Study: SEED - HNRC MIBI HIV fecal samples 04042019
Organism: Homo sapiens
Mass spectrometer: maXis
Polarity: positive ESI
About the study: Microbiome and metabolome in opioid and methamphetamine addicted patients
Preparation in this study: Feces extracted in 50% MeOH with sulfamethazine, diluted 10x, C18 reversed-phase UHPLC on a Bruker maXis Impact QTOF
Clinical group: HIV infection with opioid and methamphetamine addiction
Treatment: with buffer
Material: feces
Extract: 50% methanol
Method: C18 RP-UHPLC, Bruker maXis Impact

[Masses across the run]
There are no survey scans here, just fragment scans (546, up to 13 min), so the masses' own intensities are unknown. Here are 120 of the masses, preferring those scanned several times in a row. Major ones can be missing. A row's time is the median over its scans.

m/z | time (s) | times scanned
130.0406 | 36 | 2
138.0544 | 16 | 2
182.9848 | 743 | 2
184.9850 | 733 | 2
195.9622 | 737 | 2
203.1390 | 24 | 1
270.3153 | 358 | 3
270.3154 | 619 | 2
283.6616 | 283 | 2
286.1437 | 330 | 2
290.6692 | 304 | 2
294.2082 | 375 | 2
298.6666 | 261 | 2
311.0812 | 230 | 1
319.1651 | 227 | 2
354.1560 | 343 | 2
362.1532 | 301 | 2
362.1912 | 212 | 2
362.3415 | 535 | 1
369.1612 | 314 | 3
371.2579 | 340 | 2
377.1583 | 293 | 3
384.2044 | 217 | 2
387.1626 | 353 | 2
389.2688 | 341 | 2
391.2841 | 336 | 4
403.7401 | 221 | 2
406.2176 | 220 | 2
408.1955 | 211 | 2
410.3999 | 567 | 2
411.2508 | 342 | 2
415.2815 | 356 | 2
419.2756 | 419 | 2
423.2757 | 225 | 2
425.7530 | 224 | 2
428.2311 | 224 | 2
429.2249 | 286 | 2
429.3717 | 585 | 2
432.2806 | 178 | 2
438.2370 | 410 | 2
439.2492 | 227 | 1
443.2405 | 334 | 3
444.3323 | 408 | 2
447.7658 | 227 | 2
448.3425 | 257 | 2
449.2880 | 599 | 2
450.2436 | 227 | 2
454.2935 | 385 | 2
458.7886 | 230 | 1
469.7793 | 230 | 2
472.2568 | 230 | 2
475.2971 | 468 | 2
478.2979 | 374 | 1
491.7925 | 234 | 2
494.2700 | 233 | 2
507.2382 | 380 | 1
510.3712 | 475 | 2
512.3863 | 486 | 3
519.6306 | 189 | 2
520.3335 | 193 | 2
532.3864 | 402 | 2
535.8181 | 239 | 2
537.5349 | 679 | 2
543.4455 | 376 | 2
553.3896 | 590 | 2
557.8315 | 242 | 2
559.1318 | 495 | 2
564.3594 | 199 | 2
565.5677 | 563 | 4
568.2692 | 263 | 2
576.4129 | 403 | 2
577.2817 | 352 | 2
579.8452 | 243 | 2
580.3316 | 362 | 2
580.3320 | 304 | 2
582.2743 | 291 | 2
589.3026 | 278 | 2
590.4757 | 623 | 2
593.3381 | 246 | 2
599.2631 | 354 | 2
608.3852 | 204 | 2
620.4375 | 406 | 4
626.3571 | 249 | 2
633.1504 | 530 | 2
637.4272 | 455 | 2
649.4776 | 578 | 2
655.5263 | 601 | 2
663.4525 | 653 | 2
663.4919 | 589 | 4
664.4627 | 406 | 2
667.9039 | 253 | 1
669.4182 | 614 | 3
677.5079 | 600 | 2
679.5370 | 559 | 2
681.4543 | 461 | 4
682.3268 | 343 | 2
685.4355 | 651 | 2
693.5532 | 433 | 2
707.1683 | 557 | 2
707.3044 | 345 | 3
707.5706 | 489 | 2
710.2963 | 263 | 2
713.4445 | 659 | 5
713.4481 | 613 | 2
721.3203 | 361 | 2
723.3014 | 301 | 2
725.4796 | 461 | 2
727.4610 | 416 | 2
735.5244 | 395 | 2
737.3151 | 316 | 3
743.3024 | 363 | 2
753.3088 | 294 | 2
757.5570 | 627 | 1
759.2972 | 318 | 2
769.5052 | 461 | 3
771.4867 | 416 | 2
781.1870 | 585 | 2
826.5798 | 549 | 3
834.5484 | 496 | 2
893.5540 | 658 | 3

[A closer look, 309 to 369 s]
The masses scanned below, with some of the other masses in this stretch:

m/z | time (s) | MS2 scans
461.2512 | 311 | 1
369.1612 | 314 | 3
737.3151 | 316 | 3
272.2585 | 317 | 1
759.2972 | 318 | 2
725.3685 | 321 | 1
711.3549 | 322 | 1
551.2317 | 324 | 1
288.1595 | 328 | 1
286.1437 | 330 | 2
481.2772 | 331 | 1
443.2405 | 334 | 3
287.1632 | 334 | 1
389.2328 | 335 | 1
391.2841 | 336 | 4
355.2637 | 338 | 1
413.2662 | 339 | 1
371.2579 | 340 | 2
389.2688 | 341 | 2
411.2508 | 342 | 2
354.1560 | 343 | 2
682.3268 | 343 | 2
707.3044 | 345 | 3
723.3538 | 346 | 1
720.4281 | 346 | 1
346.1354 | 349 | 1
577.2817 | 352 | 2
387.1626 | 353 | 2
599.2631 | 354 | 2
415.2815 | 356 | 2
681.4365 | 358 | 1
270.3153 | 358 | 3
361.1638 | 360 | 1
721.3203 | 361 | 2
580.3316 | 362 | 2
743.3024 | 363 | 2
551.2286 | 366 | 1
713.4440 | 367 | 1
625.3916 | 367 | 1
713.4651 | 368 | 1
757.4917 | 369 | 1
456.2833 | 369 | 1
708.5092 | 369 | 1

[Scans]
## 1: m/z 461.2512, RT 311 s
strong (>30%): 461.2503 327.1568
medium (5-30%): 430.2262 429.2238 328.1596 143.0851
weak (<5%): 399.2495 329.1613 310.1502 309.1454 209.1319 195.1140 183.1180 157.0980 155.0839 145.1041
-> Ion formula probably C24H38NaO7+.
Fragment ions: 143.0851 C11H11+; 327.1568 C18H24NaO4+; 429.2238 C23H34NaO6+ (CH4O lost); 461.2503 C24H38NaO7+ (precursor)
Chance of each structure for C24H38O7 [M+Na]+: 19% CCCC(C)C(=O)OC1CC(O)C=C2C=CC(C)C(CCC(O)CC(O)CC(=O)O)C21; 7% CCC(C)C(=O)OC1CC(OC)C=C2C=CC(C)C(CCC(O)CC(O)CC(=O)O)C21; 3% CCC(C)C(=O)OC1CC(O)C=C2C=CC(C)C(CCC(O)CC(CC(=O)O)OC)C21; 3% CCC(C)(C)C(=O)OC1CC(O)C=C2C=CC(C)C(CCC(O)CC(O)CC(=O)O)C21; 68% none of these

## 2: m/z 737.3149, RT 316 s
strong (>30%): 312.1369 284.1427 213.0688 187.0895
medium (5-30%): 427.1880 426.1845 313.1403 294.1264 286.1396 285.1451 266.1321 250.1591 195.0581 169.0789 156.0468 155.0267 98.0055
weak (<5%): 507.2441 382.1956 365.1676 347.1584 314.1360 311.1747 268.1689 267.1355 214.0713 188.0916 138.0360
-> Tentatively Hydroxy Ritonavir, CC(C)C(NC(=O)N(C)Cc1csc(C(C)(C)O)n1)C(=O)NC(Cc1ccccc1)CC(O)C(Cc1ccccc1)NC(=O)OCc1cncs1 (C37H48N6O6S2, [M+H]+).
Fragment ions: 98.0055 C4H4NS+; 155.0267 C6H7N2OS+; 156.0468 C7H10NOS+; 169.0789 C8H13N2S+; 187.0895 C8H15N2OS+; 195.0581 C9H11N2OS+; 250.1591 C18H20N+
Chance of each structure for C37H48N6O6S2 [M+H]+: 67% Hydroxy Ritonavir, CC(C)C(NC(=O)N(C)Cc1csc(C(C)(C)O)n1)C(=O)NC(Cc1ccccc1)CC(O)C(Cc1ccccc1)NC(=O)OCc1cncs1; 33% none of these

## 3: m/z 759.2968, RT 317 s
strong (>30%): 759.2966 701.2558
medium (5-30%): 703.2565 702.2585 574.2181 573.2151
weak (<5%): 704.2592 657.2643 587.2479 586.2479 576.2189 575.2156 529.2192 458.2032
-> Elutes with scan 2, and the two masses fit one molecule, C37H48N6O6S2, as [M+H]+ there and [M+Na]+ here. That would make the ion C37H48N6NaO6S2+.

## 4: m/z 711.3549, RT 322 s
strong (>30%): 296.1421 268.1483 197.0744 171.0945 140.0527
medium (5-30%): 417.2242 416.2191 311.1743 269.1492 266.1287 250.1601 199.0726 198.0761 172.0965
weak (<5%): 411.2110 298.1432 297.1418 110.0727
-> C36H51N6O7S+; most likely C36H50N6O7S as [M+H]+. No structure assigned. Likely class: Carboxylic acids and derivatives.
Fragment ions: 140.0527 C7H10NS+; 171.0945 C8H15N2S+; 197.0744 C9H13N2OS+; 250.1601 C15H24NS+; 266.1287 C16H16N3O+; 268.1483 C9H22N3O6+

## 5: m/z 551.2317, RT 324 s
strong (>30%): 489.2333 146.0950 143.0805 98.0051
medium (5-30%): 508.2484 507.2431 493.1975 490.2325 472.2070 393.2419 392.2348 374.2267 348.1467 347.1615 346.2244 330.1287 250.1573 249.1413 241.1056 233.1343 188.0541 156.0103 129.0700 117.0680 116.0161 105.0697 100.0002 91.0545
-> Tentatively CC(C)C1NC(=O)N(C(Cc2ccccc2)CC(O)C(Cc2ccccc2)NC(=O)OCc2cncs2)C1=O (C29H34N4O5S, [M+H]+).
Fragment ions: 91.0545 C7H7+; 98.0051 C4H4NS+; 105.0697 C8H9+; 116.0161 C4H6NOS+; 129.0700 C10H9+; 143.0805 C6H11N2O2+; 146.0950 C10H12N+; 156.0103 C6H6NO2S+; 188.0541 C7H10NO5+; 233.1343 C15H21S+; 241.1056 C12H17O5+; 249.1413 C14H21N2S+; 330.1287 C22H20NS+; 392.2348 C26H32O3+•; 393.2419 C26H33O3+; 490.2325 C28H32N3O5+ (CH3NS lost); 507.2431 C28H35N4O3S+ (CO2 lost)
Chance of each structure for C29H34N4O5S [M+H]+: 67% CC(C)C1NC(=O)N(C(Cc2ccccc2)CC(O)C(Cc2ccccc2)NC(=O)OCc2cncs2)C1=O; 5% CC(C)C1NC(=O)N(C(Cc2ccccc2)CC(O)C(Cc2ccccc2)N(Cc2cncs2)C(=O)O)C1=O; 28% none of these

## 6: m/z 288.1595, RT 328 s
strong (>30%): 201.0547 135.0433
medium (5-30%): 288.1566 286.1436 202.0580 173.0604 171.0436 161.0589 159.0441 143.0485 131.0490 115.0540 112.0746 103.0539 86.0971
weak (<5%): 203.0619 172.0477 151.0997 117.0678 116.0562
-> The ion is C17H22NO3+.
Fragment ions: 103.0539 C8H7+; 112.0746 C6H10NO+; 115.0540 C9H7+; 131.0490 C9H7O+; 135.0433 C8H7O2+; 143.0485 C10H7O+; 159.0441 C10H7O2+; 161.0589 C10H9O2+; 171.0436 C11H7O2+; 201.0547 C12H9O3+ (C5H13N lost); 288.1566 C17H22NO3+ (precursor)

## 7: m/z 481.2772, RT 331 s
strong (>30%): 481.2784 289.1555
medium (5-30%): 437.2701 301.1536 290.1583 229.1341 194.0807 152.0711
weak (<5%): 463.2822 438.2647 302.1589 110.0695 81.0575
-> The ion is C24H42NaO8+. This ion alone may not settle the call. Some main peaks are unassigned, so the spectrum may be mixed.

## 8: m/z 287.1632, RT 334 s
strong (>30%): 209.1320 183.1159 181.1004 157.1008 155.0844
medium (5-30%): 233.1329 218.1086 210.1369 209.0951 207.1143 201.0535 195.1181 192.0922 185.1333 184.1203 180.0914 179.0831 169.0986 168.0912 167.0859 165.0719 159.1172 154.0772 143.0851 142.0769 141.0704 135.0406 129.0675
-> The ion is C18H23O3+.
Fragment ions: 142.0769 C11H10+•; 143.0851 C11H11+; 155.0844 C12H11+; 157.1008 C12H13+; 181.1004 C14H13+; 183.1159 C14H15+; 201.0535 C12H9O3+ (C6H14 lost); 209.0951 C15H13O+; 209.1320 C16H17+ (C2H6O3 lost)

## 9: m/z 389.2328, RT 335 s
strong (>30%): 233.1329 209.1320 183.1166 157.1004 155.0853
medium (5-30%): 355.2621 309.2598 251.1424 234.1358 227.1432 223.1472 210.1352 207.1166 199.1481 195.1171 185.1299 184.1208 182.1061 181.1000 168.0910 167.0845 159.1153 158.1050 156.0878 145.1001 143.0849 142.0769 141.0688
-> The ion is C23H33O5+.
Fragment ions: 141.0688 C11H9+; 142.0769 C11H10+•; 143.0849 C11H11+; 145.1001 C11H13+; 155.0853 C12H11+; 157.1004 C12H13+; 159.1153 C12H15+; 167.0845 C13H11+; 181.1000 C14H13+; 183.1166 C14H15+; 195.1171 C15H15+; 199.1481 C15H19+; 207.1166 C16H15+; 209.1320 C16H17+; 223.1472 C17H19+; 227.1432 C16H19O+

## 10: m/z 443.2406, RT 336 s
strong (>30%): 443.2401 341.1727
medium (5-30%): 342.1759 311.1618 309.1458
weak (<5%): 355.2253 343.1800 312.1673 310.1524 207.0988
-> C24H36NaO6+; most likely C24H36O6 as [M+Na]+. No structure assigned.
Fragment ions: 309.1458 C18H22NaO3+; 311.1618 C18H24NaO3+; 443.2401 C24H36NaO6+ (precursor)
Chance of each structure for C24H36O6 [M+Na]+: 17% CCC(C)C(=O)OC1CC(OC)C=C2C=CC(C)C(CCC3CC(O)CC(=O)O3)C21; 11% CCC(C)C(=O)OC1CC(CO)C=C2C=CC(C)C(CCC3CC(O)CC(=O)O3)C21; 10% CCC(C)C(=O)OC1CC(C)CC2=CC(=O)C(C)C(CCC3CC(O)CC(=O)O3)C21; 5% CCC(C)C(=O)OC1CC(O)C=C2C=CC(C)C(CCC3CC(OC)CC(=O)O3)C21; 57% none of these

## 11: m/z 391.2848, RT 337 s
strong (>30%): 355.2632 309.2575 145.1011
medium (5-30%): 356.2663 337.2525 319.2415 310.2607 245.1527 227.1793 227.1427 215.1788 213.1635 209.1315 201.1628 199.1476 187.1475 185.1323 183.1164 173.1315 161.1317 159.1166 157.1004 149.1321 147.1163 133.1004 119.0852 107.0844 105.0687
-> Level 2: 12-Ketolithocholic acid | C24H38O4 | [M+H]+ | CC(CCC(=O)O)C1CCC2C3CCC4CC(O)CCC4(C)C3CC(=O)C12C.
Fragment ions: 105.0687 C8H9+; 107.0844 C8H11+; 119.0852 C9H11+; 133.1004 C10H13+; 145.1011 C11H13+; 147.1163 C11H15+; 149.1321 C11H17+; 157.1004 C12H13+; 159.1166 C12H15+; 161.1317 C12H17+; 173.1315 C13H17+; 185.1323 C14H17+; 187.1475 C14H19+; 199.1476 C15H19+; 201.1628 C15H21+; 209.1315 C16H17+; 213.1635 C16H21+; 215.1788 C16H23+; 227.1793 C17H23+; 245.1527 C16H21O2+; 309.2575 C23H33+; 319.2415 C24H31+; 337.2525 C24H33O+ (3 H2O lost); 355.2632 C24H35O2+ (2 H2O lost)

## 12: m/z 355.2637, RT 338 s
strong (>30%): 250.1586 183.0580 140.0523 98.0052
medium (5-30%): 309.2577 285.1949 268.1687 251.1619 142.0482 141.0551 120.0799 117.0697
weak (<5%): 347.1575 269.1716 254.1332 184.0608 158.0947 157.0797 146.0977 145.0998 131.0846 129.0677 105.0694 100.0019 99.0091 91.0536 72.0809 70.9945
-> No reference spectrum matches. Formula: undetermined. Fragments with one fitting formula: 120.0799 C8H10N+, 117.0697 C9H9+. Possible markers: 120.0799 (phenylalanine immonium).

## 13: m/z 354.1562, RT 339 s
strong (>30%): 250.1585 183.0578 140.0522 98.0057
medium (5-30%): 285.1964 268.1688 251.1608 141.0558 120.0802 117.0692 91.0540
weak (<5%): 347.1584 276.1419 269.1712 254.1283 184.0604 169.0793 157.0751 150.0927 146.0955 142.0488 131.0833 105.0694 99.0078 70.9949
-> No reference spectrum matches. Formula: undetermined. Fragments with one fitting formula: 120.0802 C8H10N+, 117.0692 C9H9+, 91.0540 C7H7+. Possible markers: 120.0802 (phenylalanine immonium).

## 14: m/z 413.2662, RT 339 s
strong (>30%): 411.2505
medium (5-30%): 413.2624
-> Appears at about the same time as scan 11, and the two masses fit one molecule, C24H38O4, as [M+H]+ there and [M+Na]+ here. That would make the ion C24H38NaO4+.

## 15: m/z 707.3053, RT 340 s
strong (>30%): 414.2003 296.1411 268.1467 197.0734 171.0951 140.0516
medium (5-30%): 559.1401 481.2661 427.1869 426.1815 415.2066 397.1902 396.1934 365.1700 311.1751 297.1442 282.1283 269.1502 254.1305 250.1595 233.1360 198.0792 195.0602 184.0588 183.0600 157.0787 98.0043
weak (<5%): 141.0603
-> C36H47N6O5S2+; most likely C36H46N6O5S2 as [M+H]+. No structure assigned.
Fragment ions: 140.0516 C7H10NS+; 157.0787 C7H13N2S+; 171.0951 C8H15N2S+; 184.0588 C8H10NO4+; 197.0734 C9H13N2OS+; 254.1305 C12H20N3OS+; 268.1467 C13H22N3OS+; 282.1283 C10H24N3O2S2+
Chance of each structure for C36H46N6O5S2 [M+H]+: 26% CC(C)c1nc(CNC(=O)NC(C(=O)NC(Cc2ccccc2)CC(O)C(Cc2ccccc2)NC(=O)OCc2cncs2)C(C)C)cs1; 4% CC(C)c1nc(CN(C)C(=O)NC(C(=O)NC(Cc2ccccc2)CC(O)C(Cc2ccccc2)NC(=O)Oc2cncs2)C(C)C)cs1 (in silico); 3% CC(C)c1nc(CNC(=O)NC(C(=O)NC(Cc2ccccc2)C(O)CC(Cc2ccccc2)NC(=O)OCc2cncs2)C(C)C)cs1 (in silico); 67% none of these

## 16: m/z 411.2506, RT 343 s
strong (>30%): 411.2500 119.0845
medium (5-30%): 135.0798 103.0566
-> Ion formula probably C24H36NaO4+.
Fragment ions: 119.0845 C9H11+; 135.0798 C9H11O+; 411.2500 C24H36NaO4+ (precursor)

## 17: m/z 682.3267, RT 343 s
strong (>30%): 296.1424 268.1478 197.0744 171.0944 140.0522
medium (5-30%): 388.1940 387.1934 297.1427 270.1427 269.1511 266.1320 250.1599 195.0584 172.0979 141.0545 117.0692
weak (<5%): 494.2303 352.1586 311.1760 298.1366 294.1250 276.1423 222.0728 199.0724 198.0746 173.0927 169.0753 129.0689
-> C35H48N5O7S+; most likely C35H47N5O7S as [M+H]+. No structure assigned.
Fragment ions: 117.0692 C9H9+; 140.0522 C7H10NS+; 171.0944 C8H15N2S+; 195.0584 C9H11N2OS+; 197.0744 C9H13N2OS+; 198.0746 C9H12NO4+; 266.1320 C13H20N3OS+; 297.1427 C14H21N2O5+
Chance of each structure for C35H47N5O7S [M+H]+: 19% CC(C)c1nc(CN(C)C(=O)NC(C(=O)NC(Cc2ccccc2)CC(O)C(Cc2ccccc2)NC(=O)OCC(=O)O)C(C)C)cs1 (in silico); 4% CC(C)c1nc(CN(C)C(=O)NC(C(=O)NC(Cc2ccccc2)C(O)CC(Cc2ccccc2)NC(=O)OCC(=O)O)C(C)C)cs1 (in silico); 77% none of these

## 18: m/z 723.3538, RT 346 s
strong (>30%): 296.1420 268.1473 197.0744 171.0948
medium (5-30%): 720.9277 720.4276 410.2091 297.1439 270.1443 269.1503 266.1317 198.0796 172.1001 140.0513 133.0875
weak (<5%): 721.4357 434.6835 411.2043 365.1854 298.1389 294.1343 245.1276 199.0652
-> Ion formula probably C37H51N6O7S+. This ion alone may not settle the call.
Fragment ions: 140.0513 C7H10NS+; 171.0948 C8H15N2S+; 266.1317 C13H20N3OS+; 268.1473 C13H22N3OS+; 270.1443 C12H20N3O4+

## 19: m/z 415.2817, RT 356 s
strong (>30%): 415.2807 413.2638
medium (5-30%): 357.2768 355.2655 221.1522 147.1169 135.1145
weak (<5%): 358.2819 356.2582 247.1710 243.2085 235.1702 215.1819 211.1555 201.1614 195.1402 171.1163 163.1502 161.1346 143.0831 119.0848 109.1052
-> The ion is C24H40NaO4+.

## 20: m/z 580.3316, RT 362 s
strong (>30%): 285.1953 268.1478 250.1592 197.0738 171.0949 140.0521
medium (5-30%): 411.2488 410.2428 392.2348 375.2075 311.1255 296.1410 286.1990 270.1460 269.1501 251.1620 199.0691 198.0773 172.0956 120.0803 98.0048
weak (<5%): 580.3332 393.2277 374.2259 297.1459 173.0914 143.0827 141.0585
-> Tentatively CC(C)c1nc(CN(C)C(=O)NC(C(=O)NC(Cc2ccccc2)CC(O)C(N)Cc2ccccc2)C(C)C)cs1 or a related isomer (C32H45N5O3S, [M+H]+). Likely class: Carboxylic acids and derivatives.
Fragment ions: 98.0048 C4H4NS+; 120.0803 C8H10N+; 140.0521 C7H10NS+; 171.0949 C8H15N2S+; 197.0738 C9H13N2OS+; 250.1592 C18H20N+; 285.1953 C18H25N2O+; 410.2428 C24H32N3O3+; 580.3332 C32H46N5O3S+ (precursor)
Chance of each structure for C32H45N5O3S [M+H]+: 46% CC(C)c1nc(CN(C)C(=O)NC(C(=O)NC(Cc2ccccc2)CC(O)C(N)Cc2ccccc2)C(C)C)cs1; 54% none of these

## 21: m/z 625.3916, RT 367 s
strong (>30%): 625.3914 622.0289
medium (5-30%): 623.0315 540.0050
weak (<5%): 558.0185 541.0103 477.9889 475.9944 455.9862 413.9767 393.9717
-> Ion formula probably C34H57O10+. The call may need more than this one scan. Some main peaks are unassigned, so the spectrum may be mixed.

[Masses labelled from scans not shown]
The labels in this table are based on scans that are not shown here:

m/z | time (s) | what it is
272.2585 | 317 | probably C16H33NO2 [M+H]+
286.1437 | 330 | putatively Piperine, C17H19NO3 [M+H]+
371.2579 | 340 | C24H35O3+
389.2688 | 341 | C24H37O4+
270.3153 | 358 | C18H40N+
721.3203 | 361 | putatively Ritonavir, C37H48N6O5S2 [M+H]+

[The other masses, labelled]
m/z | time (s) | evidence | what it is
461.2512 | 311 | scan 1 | tentatively C24H38NaO7+
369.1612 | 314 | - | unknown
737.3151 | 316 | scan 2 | tentatively Hydroxy Ritonavir, C37H48N6O6S2 [M+H]+
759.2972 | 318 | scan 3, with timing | probably [M+Na]+ of the molecule that gives 737.3151 (tentatively Hydroxy Ritonavir)
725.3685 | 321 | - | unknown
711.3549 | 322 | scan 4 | probably C36H50N6O7S [M+H]+
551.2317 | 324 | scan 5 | tentatively CC(C)C1NC(=O)N(C(Cc2ccccc2)CC(O)C(Cc2ccccc2)NC(=O)OCc2cncs2)C1=O, C29H34N4O5S [M+H]+
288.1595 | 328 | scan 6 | C17H22NO3+
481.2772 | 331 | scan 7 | probably C24H42NaO8+ (the spectrum may be mixed)
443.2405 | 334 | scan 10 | probably C24H36O6 [M+Na]+
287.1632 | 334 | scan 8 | C18H23O3+
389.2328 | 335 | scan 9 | C23H33O5+
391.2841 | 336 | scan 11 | putatively 12-Ketolithocholic acid, C24H38O4 [M+H]+
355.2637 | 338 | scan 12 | unknown
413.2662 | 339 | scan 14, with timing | probably [M+Na]+ of the molecule that gives 391.2841 (putatively 12-Ketolithocholic acid)
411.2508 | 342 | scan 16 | tentatively C24H36NaO4+
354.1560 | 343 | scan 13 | unknown
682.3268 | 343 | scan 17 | probably C35H47N5O7S [M+H]+
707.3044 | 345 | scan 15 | probably C36H46N6O5S2 [M+H]+
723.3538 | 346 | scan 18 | tentatively C37H51N6O7S+
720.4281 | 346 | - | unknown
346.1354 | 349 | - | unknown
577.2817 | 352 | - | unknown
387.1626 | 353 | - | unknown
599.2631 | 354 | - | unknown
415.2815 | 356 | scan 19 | probably C24H40NaO4+
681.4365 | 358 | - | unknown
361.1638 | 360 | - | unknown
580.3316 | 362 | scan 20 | tentatively CC(C)c1nc(CN(C)C(=O)NC(C(=O)NC(Cc2ccccc2)CC(O)C(N)Cc2ccccc2)C(C)C)cs1 or an isomer, C32H45N5O3S [M+H]+
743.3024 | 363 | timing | probably [M+Na]+ of the molecule that gives 721.3203 (putatively Ritonavir)
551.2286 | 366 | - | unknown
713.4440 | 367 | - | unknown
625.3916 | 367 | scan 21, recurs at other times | tentatively C34H57O10+ (the spectrum may be mixed) (perhaps background, or a peak's tail)
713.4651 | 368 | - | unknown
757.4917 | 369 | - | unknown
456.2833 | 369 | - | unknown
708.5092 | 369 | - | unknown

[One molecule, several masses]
- At 316 s, 2 masses probably come from one molecule, tentatively Hydroxy Ritonavir (C37H48N6O6S2): 737.3151 [M+H]+ and 759.2972 [M+Na]+.
- At 336 s, 2 masses probably come from one molecule, putatively 12-Ketolithocholic acid (C24H38O4): 391.2841 [M+H]+ and 413.2662 [M+Na]+.
- At 361 s, 2 masses probably come from one molecule, putatively Ritonavir (C37H48N6O5S2): 721.3203 [M+H]+ and 743.3024 [M+Na]+.